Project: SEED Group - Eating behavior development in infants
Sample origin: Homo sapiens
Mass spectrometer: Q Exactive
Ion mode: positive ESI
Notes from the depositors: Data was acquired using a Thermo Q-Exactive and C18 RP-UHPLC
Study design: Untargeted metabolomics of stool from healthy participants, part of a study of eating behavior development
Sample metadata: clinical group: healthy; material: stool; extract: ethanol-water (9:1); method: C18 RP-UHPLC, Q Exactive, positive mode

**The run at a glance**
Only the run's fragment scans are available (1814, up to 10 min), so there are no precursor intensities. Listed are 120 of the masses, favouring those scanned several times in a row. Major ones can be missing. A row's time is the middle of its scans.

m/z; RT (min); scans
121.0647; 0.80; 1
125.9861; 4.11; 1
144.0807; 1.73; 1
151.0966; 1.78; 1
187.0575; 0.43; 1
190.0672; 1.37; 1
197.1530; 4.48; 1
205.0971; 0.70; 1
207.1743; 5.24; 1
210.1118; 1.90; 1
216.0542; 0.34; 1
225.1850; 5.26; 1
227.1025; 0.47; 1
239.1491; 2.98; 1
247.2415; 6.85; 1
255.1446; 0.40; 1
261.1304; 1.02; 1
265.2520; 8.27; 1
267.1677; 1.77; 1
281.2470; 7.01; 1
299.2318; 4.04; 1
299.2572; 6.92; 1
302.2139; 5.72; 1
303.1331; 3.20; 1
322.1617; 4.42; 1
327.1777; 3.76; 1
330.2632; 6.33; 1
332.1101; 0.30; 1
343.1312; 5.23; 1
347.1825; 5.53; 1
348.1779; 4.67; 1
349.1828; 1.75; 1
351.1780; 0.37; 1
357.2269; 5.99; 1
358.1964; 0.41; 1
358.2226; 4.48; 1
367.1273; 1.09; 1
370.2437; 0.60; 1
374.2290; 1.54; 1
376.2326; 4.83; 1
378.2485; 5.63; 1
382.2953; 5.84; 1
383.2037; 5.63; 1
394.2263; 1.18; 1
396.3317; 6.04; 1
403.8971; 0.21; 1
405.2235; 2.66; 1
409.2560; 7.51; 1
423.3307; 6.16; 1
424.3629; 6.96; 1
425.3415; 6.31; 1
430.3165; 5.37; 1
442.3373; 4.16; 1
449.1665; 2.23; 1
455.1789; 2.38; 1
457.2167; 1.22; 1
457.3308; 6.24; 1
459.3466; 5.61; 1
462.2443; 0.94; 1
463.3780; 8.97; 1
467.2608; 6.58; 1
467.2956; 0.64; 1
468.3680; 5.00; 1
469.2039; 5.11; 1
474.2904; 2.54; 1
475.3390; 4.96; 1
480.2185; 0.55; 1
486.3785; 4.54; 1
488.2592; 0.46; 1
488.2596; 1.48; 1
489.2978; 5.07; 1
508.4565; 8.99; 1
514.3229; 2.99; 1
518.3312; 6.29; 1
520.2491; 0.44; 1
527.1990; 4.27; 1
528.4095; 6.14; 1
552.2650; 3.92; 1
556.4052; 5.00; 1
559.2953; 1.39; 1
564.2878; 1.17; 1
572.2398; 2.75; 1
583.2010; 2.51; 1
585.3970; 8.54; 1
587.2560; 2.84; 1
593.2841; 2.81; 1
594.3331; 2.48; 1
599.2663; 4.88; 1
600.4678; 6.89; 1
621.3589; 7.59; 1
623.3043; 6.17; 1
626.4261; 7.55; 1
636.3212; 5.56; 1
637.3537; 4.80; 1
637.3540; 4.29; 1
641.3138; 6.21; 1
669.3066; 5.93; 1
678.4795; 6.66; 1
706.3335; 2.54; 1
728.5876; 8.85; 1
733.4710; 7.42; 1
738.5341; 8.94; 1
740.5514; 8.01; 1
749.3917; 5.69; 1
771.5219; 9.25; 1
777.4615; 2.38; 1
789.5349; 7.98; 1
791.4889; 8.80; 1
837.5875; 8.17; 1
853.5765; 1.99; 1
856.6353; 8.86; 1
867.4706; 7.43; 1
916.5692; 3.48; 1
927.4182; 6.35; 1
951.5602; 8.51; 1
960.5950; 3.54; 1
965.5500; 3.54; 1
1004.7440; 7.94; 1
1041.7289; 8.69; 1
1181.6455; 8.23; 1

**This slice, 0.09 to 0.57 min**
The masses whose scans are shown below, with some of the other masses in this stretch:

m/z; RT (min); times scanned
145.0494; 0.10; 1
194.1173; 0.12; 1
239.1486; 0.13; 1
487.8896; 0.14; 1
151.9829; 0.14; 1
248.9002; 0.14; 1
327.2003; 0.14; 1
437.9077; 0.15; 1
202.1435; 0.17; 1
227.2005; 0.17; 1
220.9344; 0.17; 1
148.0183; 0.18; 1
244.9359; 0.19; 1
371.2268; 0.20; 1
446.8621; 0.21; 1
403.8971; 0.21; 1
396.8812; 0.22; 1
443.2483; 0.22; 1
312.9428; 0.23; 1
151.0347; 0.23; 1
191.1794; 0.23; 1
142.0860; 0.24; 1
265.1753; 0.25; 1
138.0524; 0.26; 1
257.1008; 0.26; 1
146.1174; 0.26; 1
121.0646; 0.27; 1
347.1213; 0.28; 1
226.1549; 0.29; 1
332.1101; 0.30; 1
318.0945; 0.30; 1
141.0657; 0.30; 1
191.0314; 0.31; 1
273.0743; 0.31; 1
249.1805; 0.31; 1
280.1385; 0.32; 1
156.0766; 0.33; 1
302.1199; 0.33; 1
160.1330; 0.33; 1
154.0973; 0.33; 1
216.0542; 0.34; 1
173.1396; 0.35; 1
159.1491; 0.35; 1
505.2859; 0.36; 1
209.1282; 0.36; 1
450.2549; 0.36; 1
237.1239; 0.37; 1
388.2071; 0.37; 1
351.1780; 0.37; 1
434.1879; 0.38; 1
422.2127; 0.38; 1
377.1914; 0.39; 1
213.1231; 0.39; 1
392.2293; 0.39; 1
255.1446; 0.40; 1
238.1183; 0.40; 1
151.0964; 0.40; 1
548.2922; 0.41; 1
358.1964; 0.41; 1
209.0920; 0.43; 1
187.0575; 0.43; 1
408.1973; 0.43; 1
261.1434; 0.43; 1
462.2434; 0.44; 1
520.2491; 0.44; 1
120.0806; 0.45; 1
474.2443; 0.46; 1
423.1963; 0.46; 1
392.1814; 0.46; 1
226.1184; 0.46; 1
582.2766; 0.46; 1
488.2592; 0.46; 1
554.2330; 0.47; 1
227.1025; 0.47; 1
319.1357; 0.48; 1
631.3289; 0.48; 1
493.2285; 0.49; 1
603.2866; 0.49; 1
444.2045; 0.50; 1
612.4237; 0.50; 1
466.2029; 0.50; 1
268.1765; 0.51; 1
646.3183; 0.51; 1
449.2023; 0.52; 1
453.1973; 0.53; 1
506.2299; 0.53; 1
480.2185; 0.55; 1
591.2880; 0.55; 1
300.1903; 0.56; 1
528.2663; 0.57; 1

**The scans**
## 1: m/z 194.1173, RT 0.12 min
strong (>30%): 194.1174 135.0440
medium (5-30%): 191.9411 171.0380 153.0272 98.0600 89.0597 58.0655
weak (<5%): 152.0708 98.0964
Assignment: Composition C11H16NO2+; not identified further.
Chance of each structure for C11H16NO2 [M]+: C[N+](C)(C)CC(=O)c1ccc(O)cc1 (in silico), p=6% | (4-carboxyphenyl)methyl-trimethylazanium, C[N+](C)(C)Cc1ccc(C(=O)O)cc1, p=4% | other, p=90%
Fragment ions: 194.1174 C11H16NO2+ precursor | 152.0708 C8H10NO2+ loss of C3H6 | 135.0440 C8H7O2+ loss of C3H9N | 98.0964 C6H12N+ loss of C5H4O2 | 98.0600 C5H8NO+ loss of C6H8O | 58.0655 C3H8N+ loss of C8H8O2

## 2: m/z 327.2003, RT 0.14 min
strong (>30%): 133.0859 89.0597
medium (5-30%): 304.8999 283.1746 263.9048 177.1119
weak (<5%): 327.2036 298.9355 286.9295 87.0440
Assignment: heptaethylene glycol, OCCOCCOCCOCCOCCOCCOCCO; C14H30O8, [M+H]+. No standard was run.
Chance of each structure for C14H30O8 [M+H]+: heptaethylene glycol, OCCOCCOCCOCCOCCOCCOCCO, p=98% | other, p=2%
Fragment ions: 327.2036 C14H31O8+ precursor | 283.1746 C12H27O7+ loss of C2H4O | 177.1119 C8H17O4+ loss of C6H14O4 | 89.0597 C4H9O2+

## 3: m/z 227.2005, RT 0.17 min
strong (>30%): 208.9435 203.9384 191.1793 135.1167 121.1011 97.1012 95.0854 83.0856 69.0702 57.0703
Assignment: Composition C14H27O2+; not identified further.
Fragment ions: 191.1793 C14H23+ loss of 2 H2O | 121.1011 C9H13+ | 97.1012 C7H13+ loss of C7H14O2 | 95.0854 C7H11+ loss of C7H16O2 | 83.0856 C6H11+ loss of C8H16O2 | 69.0702 C5H9+ loss of C9H18O2 | 57.0703 C4H9+ loss of C10H18O2

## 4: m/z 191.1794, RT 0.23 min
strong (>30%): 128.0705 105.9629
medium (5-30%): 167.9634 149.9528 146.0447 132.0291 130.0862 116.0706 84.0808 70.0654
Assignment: Unassigned.

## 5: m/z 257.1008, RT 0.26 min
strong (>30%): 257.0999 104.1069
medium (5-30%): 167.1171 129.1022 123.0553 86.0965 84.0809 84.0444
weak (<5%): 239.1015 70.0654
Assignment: Tentative composition C11H14N4NaO2+. This ion alone may not settle the call.

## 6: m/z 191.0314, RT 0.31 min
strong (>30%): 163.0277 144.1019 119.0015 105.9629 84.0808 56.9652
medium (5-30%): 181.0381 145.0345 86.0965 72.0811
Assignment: Unknown.

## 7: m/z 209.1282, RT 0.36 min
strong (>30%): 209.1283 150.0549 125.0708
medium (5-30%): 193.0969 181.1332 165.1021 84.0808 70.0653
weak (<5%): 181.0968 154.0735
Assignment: Composition C11H17N2O2+; not identified further.
Fragment ions: 209.1283 C11H17N2O2+ precursor | 193.0969 C10H13N2O2+ loss of CH4 | 181.1332 C10H17N2O+ loss of CO | 181.0968 C9H13N2O2+ loss of C2H4 | 165.1021 C9H13N2O+ loss of C2H4O | 154.0735 C7H10N2O2+• | 150.0549 C8H8NO2+ loss of C3H9N | 125.0708 C6H9N2O+ loss of C5H8O | 84.0808 C5H10N+ loss of C6H7NO2 | 70.0653 C4H8N+ loss of C7H9NO2

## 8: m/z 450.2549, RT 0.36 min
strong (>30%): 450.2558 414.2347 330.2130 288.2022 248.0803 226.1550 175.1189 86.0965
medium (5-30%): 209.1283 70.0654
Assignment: Ion C18H36N5O8+, likely [M+H]+ of C18H35N5O8; structure open.
Fragment ions: 450.2558 C18H36N5O8+ precursor | 414.2347 C18H32N5O6+ loss of 2 H2O | 330.2130 C14H28N5O4+ loss of C4H8O4 | 288.2022 C12H26N5O3+ loss of C6H10O5 | 226.1550 C11H20N3O2+ | 209.1283 C11H17N2O2+ | 175.1189 C6H15N4O2+ | 86.0965 C5H12N+ | 70.0654 C4H8N+

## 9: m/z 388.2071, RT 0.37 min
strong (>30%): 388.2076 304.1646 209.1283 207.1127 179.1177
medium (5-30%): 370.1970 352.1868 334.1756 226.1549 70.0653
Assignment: Ion C17H30N3O7+, likely [M+H]+ of C17H29N3O7; structure open. Likely class: Carboxylic acids and derivatives.
Chance of each structure for C17H29N3O7 [M+H]+: O=C(CNCCCCC1NC(=O)C2CCCN2C1=O)C(O)C(O)C(O)CO (in silico), p=20% | other, p=80%
Fragment ions: 388.2076 C17H30N3O7+ precursor | 370.1970 C17H28N3O6+ loss of H2O | 352.1868 C17H26N3O5+ loss of 2 H2O | 334.1756 C17H24N3O4+ loss of 3 H2O | 304.1646 C16H22N3O3+ | 226.1549 C11H20N3O2+ loss of C6H10O5 | 209.1283 C11H17N2O2+ loss of C6H13NO5 | 207.1127 C11H15N2O2+ loss of C6H15NO5 | 179.1177 C10H15N2O+ | 70.0653 C4H8N+

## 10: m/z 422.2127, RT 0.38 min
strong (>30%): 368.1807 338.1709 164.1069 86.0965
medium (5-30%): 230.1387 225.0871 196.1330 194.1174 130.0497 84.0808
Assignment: Ion C17H32N3O9+, likely [M+H]+ of C17H31N3O9; structure open.
Fragment ions: 368.1807 C17H26N3O6+ loss of 3 H2O | 338.1709 C16H24N3O5+ | 230.1387 C11H20NO4+ loss of C6H12N2O5 | 225.0871 C10H13N2O4+ | 196.1330 C11H18NO2+ | 194.1174 C11H16NO2+ | 164.1069 C10H14NO+ | 130.0497 C5H8NO3+ | 86.0965 C5H12N+ | 84.0808 C5H10N+

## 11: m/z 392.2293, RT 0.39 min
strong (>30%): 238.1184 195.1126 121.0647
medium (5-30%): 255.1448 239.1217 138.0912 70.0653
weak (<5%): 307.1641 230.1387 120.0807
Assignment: Fragments with one fitting formula: 138.0912 C8H12NO+, 70.0653 C4H8N+.

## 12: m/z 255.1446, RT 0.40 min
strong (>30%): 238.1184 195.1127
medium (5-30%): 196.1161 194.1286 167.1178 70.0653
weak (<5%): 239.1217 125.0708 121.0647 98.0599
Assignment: Ion C11H19N4O3+, likely [M+H]+ of C11H18N4O3; structure open.
Chance of each structure for C11H18N4O3 [M+H]+: NC(=O)NCCCC1NC(=O)C2CCCN2C1=O (in silico), p=20% | other, p=80%
Fragment ions: 238.1184 C11H16N3O3+ loss of NH3 | 195.1127 C10H15N2O2+ loss of CH4N2O | 194.1286 C10H16N3O+ loss of CH3NO2 | 167.1178 C9H15N2O+ loss of C2H4N2O2 | 125.0708 C6H9N2O+ loss of C5H10N2O2 | 121.0647 C8H9O+ loss of C3H10N4O2 | 70.0653 C4H8N+ loss of C7H11N3O3

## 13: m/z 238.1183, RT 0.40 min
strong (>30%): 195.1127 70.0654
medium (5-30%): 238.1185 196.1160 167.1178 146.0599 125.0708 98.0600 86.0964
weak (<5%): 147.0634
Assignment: Elutes with scan 12, and the two masses fit one molecule, C11H18N4O3, as [M+H]+ there and [M+H-NH3]+ here. So this ion is probably C11H16N3O3+.
Fragment ions: 238.1185 C11H16N3O3+ precursor | 195.1127 C10H15N2O2+ loss of HNCO | 167.1178 C9H15N2O+ loss of C2HNO2 | 146.0599 C9H8NO+ loss of C2H8N2O2 | 125.0708 C6H9N2O+ loss of C5H7NO2 | 98.0600 C5H8NO+ loss of C6H8N2O2 | 86.0964 C5H12N+ loss of C6H4N2O3 | 70.0654 C4H8N+ loss of C7H8N2O3

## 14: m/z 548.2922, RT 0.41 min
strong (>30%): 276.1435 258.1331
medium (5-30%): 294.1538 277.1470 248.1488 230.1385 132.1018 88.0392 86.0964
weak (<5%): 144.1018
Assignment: Fragments with one fitting formula: 88.0392 C3H6NO2+, 86.0964 C5H12N+. Ranked ion formulas (unconfirmed): C22H46NO14+ 0.08.

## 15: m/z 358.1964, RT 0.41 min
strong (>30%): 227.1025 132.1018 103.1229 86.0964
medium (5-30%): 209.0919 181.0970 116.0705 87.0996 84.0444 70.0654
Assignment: Ion C16H28N3O6+, likely [M+H]+ of C16H27N3O6; structure open.
Fragment ions: 227.1025 C10H15N2O4+ loss of C6H13NO2 | 209.0919 C10H13N2O3+ loss of C6H15NO3 | 181.0970 C9H13N2O2+ loss of C7H15NO4 | 132.1018 C6H14NO2+ | 116.0705 C5H10NO2+ | 103.1229 C5H15N2+ | 86.0964 C5H12N+ | 84.0444 C4H6NO+ | 70.0654 C4H8N+

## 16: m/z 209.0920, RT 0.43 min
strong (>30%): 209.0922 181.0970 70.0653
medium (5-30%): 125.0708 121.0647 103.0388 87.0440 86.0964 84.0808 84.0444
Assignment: Composition C10H13N2O3+; not identified further.
Fragment ions: 209.0922 C10H13N2O3+ precursor | 181.0970 C9H13N2O2+ loss of CO | 125.0708 C6H9N2O+ loss of C4H4O2 | 121.0647 C8H9O+ loss of C2H4N2O2 | 103.0388 C4H7O3+ loss of C6H6N2 | 87.0440 C4H7O2+ loss of C6H6N2O | 84.0808 C5H10N+ loss of C5H3NO3 | 84.0444 C4H6NO+ loss of C6H7NO2 | 70.0653 C4H8N+ loss of C6H5NO3

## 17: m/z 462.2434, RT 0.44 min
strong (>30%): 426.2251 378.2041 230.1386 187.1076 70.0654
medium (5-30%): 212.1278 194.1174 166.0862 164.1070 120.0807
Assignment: Ion C20H36N3O9+, likely [M+H]+ of C20H35N3O9; structure open.
Chance of each structure for C20H35N3O9 [M+H]+: CCC(C)C(NCC(=O)C(O)C(O)C(O)CO)C(=O)N1CCCC1C(=O)NC(C)C(=O)O (in silico), p=9% | CC(C)CC(NCC(=O)C(O)C(O)C(O)CO)C(=O)N1CCCC1C(=O)NC(C)C(=O)O (in silico), p=9% | other, p=82%
Fragment ions: 426.2251 C20H32N3O7+ loss of 2 H2O | 378.2041 C19H28N3O5+ | 230.1386 C11H20NO4+ | 212.1278 C11H18NO3+ | 194.1174 C11H16NO2+ | 187.1076 C8H15N2O3+ | 166.0862 C9H12NO2+ | 164.1070 C10H14NO+ | 120.0807 C8H10N+ | 70.0654 C4H8N+

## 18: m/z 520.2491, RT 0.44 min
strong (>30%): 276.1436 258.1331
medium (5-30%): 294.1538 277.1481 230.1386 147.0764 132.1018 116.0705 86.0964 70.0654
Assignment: Fragments with one fitting formula: 147.0764 C5H11N2O3+, 132.1018 C6H14NO2+, 116.0705 C5H10NO2+, 86.0964 C5H12N+, 70.0654 C4H8N+. Possible markers: 86.0964 (leucine or isoleucine immonium). Ranked ion formulas (unconfirmed): C22H38N3O11+ 0.22.

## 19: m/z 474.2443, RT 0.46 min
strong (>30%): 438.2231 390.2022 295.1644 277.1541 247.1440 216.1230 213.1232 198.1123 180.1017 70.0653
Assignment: Ion C21H36N3O9+, likely [M+H]+ of C21H35N3O9; structure open.
Chance of each structure for C21H35N3O9 [M+H]+: CC(C)C(NCC(=O)C(O)C(O)C(O)CO)C(=O)N1CCCC1C(=O)N1CCCC1C(=O)O (in silico), p=21% | other, p=79%
Fragment ions: 438.2231 C21H32N3O7+ loss of 2 H2O | 390.2022 C20H28N3O5+ | 295.1644 C15H23N2O4+ loss of C6H13NO5 | 277.1541 C15H21N2O3+ loss of C6H15NO6 | 247.1440 C14H19N2O2+ | 216.1230 C10H18NO4+ | 213.1232 C10H17N2O3+ | 198.1123 C10H16NO3+ | 180.1017 C10H14NO2+ | 70.0653 C4H8N+

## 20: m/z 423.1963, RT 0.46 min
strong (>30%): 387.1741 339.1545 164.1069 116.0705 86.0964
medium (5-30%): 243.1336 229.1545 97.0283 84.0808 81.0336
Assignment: Ion C17H31N2O10+, likely [M+H]+ of C17H30N2O10; structure open. Likely class: Carboxylic acids and derivatives.
Chance of each structure for C17H30N2O10 [M+H]+: N-Fructosyl isoleucylglutamate, CCC(C)C(NCC1(O)OCC(O)C(O)C1O)C(=O)NC(CCC(=O)O)C(=O)O, p=14% | CC(C)CC(NCC(=O)C(O)C(O)C(O)CO)C(=O)NC(CCC(=O)O)C(=O)O (in silico), p=10% | other, p=76%
Fragment ions: 387.1741 C17H27N2O8+ loss of 2 H2O | 339.1545 C16H23N2O6+ | 243.1336 C11H19N2O4+ loss of C6H12O6 | 229.1545 C11H21N2O3+ loss of C6H10O7 | 164.1069 C10H14NO+ | 116.0705 C5H10NO2+ | 97.0283 C5H5O2+ | 86.0964 C5H12N+ | 84.0808 C5H10N+ | 81.0336 C5H5O+

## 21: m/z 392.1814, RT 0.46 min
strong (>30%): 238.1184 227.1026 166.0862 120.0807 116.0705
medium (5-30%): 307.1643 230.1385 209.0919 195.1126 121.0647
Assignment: Ion C19H26N3O6+, likely [M+H]+ of C19H25N3O6; structure open.
Chance of each structure for C19H25N3O6 [M+H]+: Glu-Phe-Pro, NC(CCC(=O)O)C(=O)NC(Cc1ccccc1)C(=O)N1CCCC1C(=O)O, p=21% | other, p=79%
Fragment ions: 307.1643 C16H23N2O4+ loss of C3H3NO2 | 238.1184 C11H16N3O3+ loss of C8H10O3 | 230.1385 C11H20NO4+ loss of C8H6N2O2 | 227.1026 C10H15N2O4+ loss of C9H11NO2 | 209.0919 C10H13N2O3+ loss of C9H13NO3 | 195.1126 C10H15N2O2+ loss of C9H11NO4 | 166.0862 C9H12NO2+ | 121.0647 C8H9O+ | 120.0807 C8H10N+ | 116.0705 C5H10NO2+

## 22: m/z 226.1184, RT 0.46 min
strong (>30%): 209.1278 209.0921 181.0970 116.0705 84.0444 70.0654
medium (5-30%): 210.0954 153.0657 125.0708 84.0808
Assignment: Ion C10H16N3O3+, likely [M+H]+ of C10H15N3O3; structure open.
Chance of each structure for C10H15N3O3 [M+H]+: NC(=O)CCC1NC(=O)C2CCCN2C1=O (in silico), p=20% | NC(=O)C1CCC(=O)N2CCCC2C(=O)N1, p=4% | NC(=O)C1CCCN1C(=O)C1CCC(=O)N1, p=3% | other, p=73%
Fragment ions: 209.0921 C10H13N2O3+ loss of NH3 | 181.0970 C9H13N2O2+ loss of CH3NO | 153.0657 C7H9N2O2+ loss of C3H7NO | 125.0708 C6H9N2O+ loss of C4H7NO2 | 116.0705 C5H10NO2+ loss of C5H6N2O | 84.0808 C5H10N+ loss of C5H6N2O3 | 84.0444 C4H6NO+ loss of C6H10N2O2 | 70.0654 C4H8N+ loss of C6H8N2O3

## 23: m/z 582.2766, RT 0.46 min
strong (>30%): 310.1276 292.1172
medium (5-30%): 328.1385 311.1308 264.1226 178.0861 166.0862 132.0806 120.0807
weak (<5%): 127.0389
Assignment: Ranked ion formulas (unconfirmed): C25H44NO14+ 0.53. The first would be C25H40O14 as [M+NH4]+. If C25H44NO14+: fragment formulas: 328.1385 C15H22NO7+, 310.1276 C15H20NO6+, 292.1172 C15H18NO5+, 264.1226 C14H18NO4+, 178.0861 C10H12NO2+, 166.0862 C9H12NO2+, 127.0389 C6H7O3+.

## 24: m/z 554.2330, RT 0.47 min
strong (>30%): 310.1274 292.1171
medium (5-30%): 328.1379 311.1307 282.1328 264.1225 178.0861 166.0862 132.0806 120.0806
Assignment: Fragments with one fitting formula: 132.0806 C9H10N+, 120.0806 C8H10N+. Possible markers: 120.0806 (phenylalanine immonium).

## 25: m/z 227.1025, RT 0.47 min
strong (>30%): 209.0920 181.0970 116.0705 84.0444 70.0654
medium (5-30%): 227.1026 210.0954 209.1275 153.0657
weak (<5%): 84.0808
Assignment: C10H14N2O4, seen as [M+H]+. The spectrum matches PyroGlu-Pro, O=C1CCC(C(=O)N2CCCC2C(=O)O)N1 (MSI level 2).
Fragment ions: 227.1026 C10H15N2O4+ precursor | 209.0920 C10H13N2O3+ loss of H2O | 181.0970 C9H13N2O2+ loss of CH2O2 | 116.0705 C5H10NO2+ loss of C5H5NO2 | 84.0808 C5H10N+ loss of C5H5NO4 | 84.0444 C4H6NO+ loss of C6H9NO3 | 70.0654 C4H8N+ pyrrolinium (proline/pyrrolidine immonium)

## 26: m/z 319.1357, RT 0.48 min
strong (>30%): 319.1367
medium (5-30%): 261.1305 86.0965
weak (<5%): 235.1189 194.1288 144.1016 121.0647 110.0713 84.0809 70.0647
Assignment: Fragments with one fitting formula: 121.0647 C8H9O+, 110.0713 C5H8N3+, 86.0965 C5H12N+, 84.0809 C5H10N+, 70.0647 C4H8N+. Possible markers: 86.0965 (leucine or isoleucine immonium). Ranked ion formulas (unconfirmed): C10H19N6O6+ 0.08.

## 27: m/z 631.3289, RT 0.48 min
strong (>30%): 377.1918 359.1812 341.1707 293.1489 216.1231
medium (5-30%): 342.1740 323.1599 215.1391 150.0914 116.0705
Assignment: Fragments with one fitting formula: 150.0914 C9H12NO+, 116.0705 C5H10NO2+.

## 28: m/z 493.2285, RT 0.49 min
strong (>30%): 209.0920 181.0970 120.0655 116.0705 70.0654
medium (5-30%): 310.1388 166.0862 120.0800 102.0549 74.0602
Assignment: Ion C23H33N4O8+, likely [M+H]+ of C23H32N4O8; structure open.
Fragment ions: 310.1388 C14H20N3O5+ loss of C9H13NO3 | 209.0920 C10H13N2O3+ | 181.0970 C9H13N2O2+ | 166.0862 C9H12NO2+ | 120.0800 C8H10N+ | 120.0655 C4H10NO3+ | 116.0705 C5H10NO2+ | 102.0549 C4H8NO2+ | 74.0602 C3H8NO+ | 70.0654 C4H8N+

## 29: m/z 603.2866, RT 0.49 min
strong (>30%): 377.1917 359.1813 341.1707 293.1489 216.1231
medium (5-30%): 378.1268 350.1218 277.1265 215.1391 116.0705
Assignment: Fragments with one fitting formula: 116.0705 C5H10NO2+.

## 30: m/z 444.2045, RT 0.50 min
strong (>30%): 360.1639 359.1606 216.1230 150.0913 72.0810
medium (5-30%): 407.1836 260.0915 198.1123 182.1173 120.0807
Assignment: Fragments with one fitting formula: 150.0913 C9H12NO+, 120.0807 C8H10N+, 72.0810 C4H10N+. Possible markers: 120.0807 (phenylalanine immonium).

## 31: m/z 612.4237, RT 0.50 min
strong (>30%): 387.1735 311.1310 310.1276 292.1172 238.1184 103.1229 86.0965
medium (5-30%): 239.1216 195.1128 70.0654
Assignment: Fragments with one fitting formula: 103.1229 C5H15N2+, 86.0965 C5H12N+, 70.0654 C4H8N+. Possible markers: 86.0965 (leucine or isoleucine immonium), 70.0654 (proline immonium).

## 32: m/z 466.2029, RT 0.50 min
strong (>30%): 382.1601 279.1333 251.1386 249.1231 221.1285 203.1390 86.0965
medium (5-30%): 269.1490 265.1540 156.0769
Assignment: Fragments with one fitting formula: 86.0965 C5H12N+. Possible markers: 86.0965 (leucine or isoleucine immonium).

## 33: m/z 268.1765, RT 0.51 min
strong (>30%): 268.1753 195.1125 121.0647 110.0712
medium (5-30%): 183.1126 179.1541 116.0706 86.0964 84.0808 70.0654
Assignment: Tentative composition C12H22N5O2+.
Fragment ions: 268.1753 C12H22N5O2+ precursor | 195.1125 C10H15N2O2+ loss of C2H7N3 | 183.1126 C9H15N2O2+ loss of C3H7N3 | 179.1541 C11H19N2+ loss of CH3N3O2 | 121.0647 C8H9O+ loss of C4H13N5O | 116.0706 C5H10NO2+ loss of C7H12N4 | 110.0712 C5H8N3+ loss of C7H14N2O2 | 86.0964 C5H12N+ loss of C7H10N4O2 | 84.0808 C5H10N+ loss of C7H12N4O2 | 70.0654 C4H8N+ loss of C8H14N4O2

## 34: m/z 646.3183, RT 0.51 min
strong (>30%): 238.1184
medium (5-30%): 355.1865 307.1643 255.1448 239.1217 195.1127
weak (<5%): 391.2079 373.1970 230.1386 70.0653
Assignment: Ion C30H44N7O9+, likely [M+H]+ of C30H43N7O9; structure open.
Chance of each structure for C30H43N7O9 [M+H]+: CC(C)C(NC(=O)C(CNC(=O)OC(C)(C)C)N1C(=O)C=CC1=O)C(=O)NC(CCCNC(N)=O)C(=O)Nc1ccc(CO)cc1, p=39% | C=C(NC(=O)C(Cc1ccc(O)cc1)NC(=O)C(NC(=O)C(N)CC(=O)O)C(C)CC)C(=O)N1CCCC1C(=O)NC(C)C(N)=O (in silico), p=3% | other, p=58%
Fragment ions: 307.1643 C16H23N2O4+ | 238.1184 C11H16N3O3+ | 195.1127 C10H15N2O2+

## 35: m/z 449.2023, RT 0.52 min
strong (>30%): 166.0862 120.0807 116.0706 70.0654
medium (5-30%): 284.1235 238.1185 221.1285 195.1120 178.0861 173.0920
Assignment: Ion C21H29N4O7+, likely [M+H]+ of C21H28N4O7; structure open.
Fragment ions: 284.1235 C12H18N3O5+ loss of C9H11NO2 | 238.1185 C11H16N3O3+ | 221.1285 C12H17N2O2+ | 195.1120 C10H15N2O2+ | 178.0861 C10H12NO2+ | 173.0920 C7H13N2O3+ | 166.0862 C9H12NO2+ | 120.0807 C8H10N+ | 116.0706 C5H10NO2+ | 70.0654 C4H8N+

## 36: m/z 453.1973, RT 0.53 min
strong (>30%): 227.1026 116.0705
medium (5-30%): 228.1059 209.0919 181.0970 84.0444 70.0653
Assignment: Appears at about the same time as scan 25, and the two masses fit one molecule, C10H14N2O4, as [M+H]+ there and [2M+H]+ here. The ion is then C20H29N4O8+.
Fragment ions: 227.1026 C10H15N2O4+ | 209.0919 C10H13N2O3+ | 181.0970 C9H13N2O2+ | 116.0705 C5H10NO2+ | 84.0444 C4H6NO+ | 70.0653 C4H8N+

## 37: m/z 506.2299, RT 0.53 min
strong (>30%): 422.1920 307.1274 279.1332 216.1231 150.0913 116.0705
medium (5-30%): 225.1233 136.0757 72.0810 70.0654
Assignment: Fragments with one fitting formula: 150.0913 C9H12NO+, 136.0757 C8H10NO+, 116.0705 C5H10NO2+, 72.0810 C4H10N+, 70.0654 C4H8N+. Possible markers: 136.0757 (tyrosine immonium), 70.0654 (proline immonium).

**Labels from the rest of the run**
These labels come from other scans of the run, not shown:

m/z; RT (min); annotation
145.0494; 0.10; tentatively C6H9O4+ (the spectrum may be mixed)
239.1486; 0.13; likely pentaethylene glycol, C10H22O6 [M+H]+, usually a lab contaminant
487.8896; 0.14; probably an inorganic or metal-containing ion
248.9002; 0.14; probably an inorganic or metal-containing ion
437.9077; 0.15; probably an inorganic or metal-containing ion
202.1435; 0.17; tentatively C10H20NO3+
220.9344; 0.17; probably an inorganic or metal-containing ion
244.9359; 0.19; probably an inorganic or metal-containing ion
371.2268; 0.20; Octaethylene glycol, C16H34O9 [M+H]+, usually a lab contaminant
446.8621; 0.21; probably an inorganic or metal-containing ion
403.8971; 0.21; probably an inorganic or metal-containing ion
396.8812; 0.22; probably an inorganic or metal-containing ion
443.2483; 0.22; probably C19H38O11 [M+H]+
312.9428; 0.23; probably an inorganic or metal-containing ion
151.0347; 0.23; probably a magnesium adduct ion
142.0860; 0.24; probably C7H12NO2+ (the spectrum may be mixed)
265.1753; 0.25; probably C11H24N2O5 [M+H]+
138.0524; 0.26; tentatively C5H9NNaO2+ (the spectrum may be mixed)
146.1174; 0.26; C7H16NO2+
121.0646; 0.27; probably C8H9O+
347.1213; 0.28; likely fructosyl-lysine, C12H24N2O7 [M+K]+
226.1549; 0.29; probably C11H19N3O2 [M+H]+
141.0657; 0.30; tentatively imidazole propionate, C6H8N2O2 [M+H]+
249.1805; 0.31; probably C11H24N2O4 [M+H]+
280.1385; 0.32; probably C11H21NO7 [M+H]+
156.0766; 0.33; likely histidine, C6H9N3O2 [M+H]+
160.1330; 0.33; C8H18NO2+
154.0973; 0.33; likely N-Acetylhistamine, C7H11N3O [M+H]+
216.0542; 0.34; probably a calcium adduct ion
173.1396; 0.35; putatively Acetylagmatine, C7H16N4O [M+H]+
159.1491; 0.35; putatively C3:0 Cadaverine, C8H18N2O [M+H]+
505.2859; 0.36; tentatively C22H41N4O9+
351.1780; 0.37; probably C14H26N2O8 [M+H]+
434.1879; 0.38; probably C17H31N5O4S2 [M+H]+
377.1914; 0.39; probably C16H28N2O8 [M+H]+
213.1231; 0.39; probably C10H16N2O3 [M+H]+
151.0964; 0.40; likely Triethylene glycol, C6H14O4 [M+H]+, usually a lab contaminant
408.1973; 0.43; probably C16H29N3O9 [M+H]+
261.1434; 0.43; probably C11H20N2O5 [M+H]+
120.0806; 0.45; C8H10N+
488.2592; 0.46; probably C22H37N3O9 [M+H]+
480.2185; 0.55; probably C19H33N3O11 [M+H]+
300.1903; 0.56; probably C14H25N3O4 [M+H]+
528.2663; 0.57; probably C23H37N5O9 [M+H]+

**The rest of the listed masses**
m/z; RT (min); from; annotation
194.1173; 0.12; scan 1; C11H16NO2+
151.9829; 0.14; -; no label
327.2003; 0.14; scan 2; heptaethylene glycol, C14H30O8 [M+H]+, usually a lab contaminant
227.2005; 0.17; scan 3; C14H27O2+
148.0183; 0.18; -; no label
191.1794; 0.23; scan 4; no label
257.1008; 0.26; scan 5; tentatively C11H14N4NaO2+
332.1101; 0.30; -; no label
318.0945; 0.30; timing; probably [M+K]+ of the molecule that gives 280.1385 (C11H21NO7)
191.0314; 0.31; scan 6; no label
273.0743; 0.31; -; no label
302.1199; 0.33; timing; probably [M+Na]+ of the molecule that gives 280.1385 (C11H21NO7)
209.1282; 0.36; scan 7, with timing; probably [M+H-NH3]+ of the molecule that gives 226.1549 (C11H19N3O2)
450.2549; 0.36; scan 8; probably C18H35N5O8 [M+H]+
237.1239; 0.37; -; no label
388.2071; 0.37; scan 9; probably C17H29N3O7 [M+H]+
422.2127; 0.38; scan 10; probably C17H31N3O9 [M+H]+
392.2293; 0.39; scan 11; no label
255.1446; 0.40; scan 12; probably C11H18N4O3 [M+H]+
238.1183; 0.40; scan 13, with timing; probably [M+H-NH3]+ of the molecule that gives 255.1446 (C11H18N4O3)
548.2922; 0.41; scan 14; no label
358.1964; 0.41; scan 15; probably C16H27N3O6 [M+H]+
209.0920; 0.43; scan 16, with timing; probably [M+H-H2O]+ of the molecule that gives 227.1025 (putatively PyroGlu-Pro)
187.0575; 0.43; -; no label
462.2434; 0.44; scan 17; probably C20H35N3O9 [M+H]+
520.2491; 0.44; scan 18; no label
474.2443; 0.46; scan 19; probably C21H35N3O9 [M+H]+
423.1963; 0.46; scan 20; probably C17H30N2O10 [M+H]+
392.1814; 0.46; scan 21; probably C19H25N3O6 [M+H]+
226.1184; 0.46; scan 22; probably C10H15N3O3 [M+H]+
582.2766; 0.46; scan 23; no label
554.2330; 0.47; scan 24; no label
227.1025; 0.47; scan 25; putatively PyroGlu-Pro, C10H14N2O4 [M+H]+
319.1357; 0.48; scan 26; no label
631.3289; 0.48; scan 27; no label
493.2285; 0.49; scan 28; probably C23H32N4O8 [M+H]+
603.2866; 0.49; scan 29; no label
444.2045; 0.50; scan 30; no label
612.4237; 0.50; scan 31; no label
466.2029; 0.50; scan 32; no label
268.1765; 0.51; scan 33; tentatively C12H22N5O2+
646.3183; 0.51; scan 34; probably C30H43N7O9 [M+H]+
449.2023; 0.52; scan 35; probably C21H28N4O7 [M+H]+
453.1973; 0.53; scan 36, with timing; probably [2M+H]+ of the molecule that gives 227.1025 (putatively PyroGlu-Pro)
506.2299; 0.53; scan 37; no label
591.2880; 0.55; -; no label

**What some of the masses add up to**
- At 0.29 min, 2 masses probably come from one molecule, C11H19N3O2: 226.1549 [M+H]+ and 209.1282 [M+H-NH3]+.
- At 0.32 min, 3 masses probably come from one molecule, C11H21NO7: 280.1385 [M+H]+, 302.1199 [M+Na]+ and 318.0945 [M+K]+.
- At 0.40 min, 2 masses probably come from one molecule, C11H18N4O3: 255.1446 [M+H]+ and 238.1183 [M+H-NH3]+.
- At 0.47 min, 3 masses probably come from one molecule, putatively PyroGlu-Pro (C10H14N2O4): 227.1025 [M+H]+, 209.0920 [M+H-H2O]+ and 453.1973 [2M+H]+.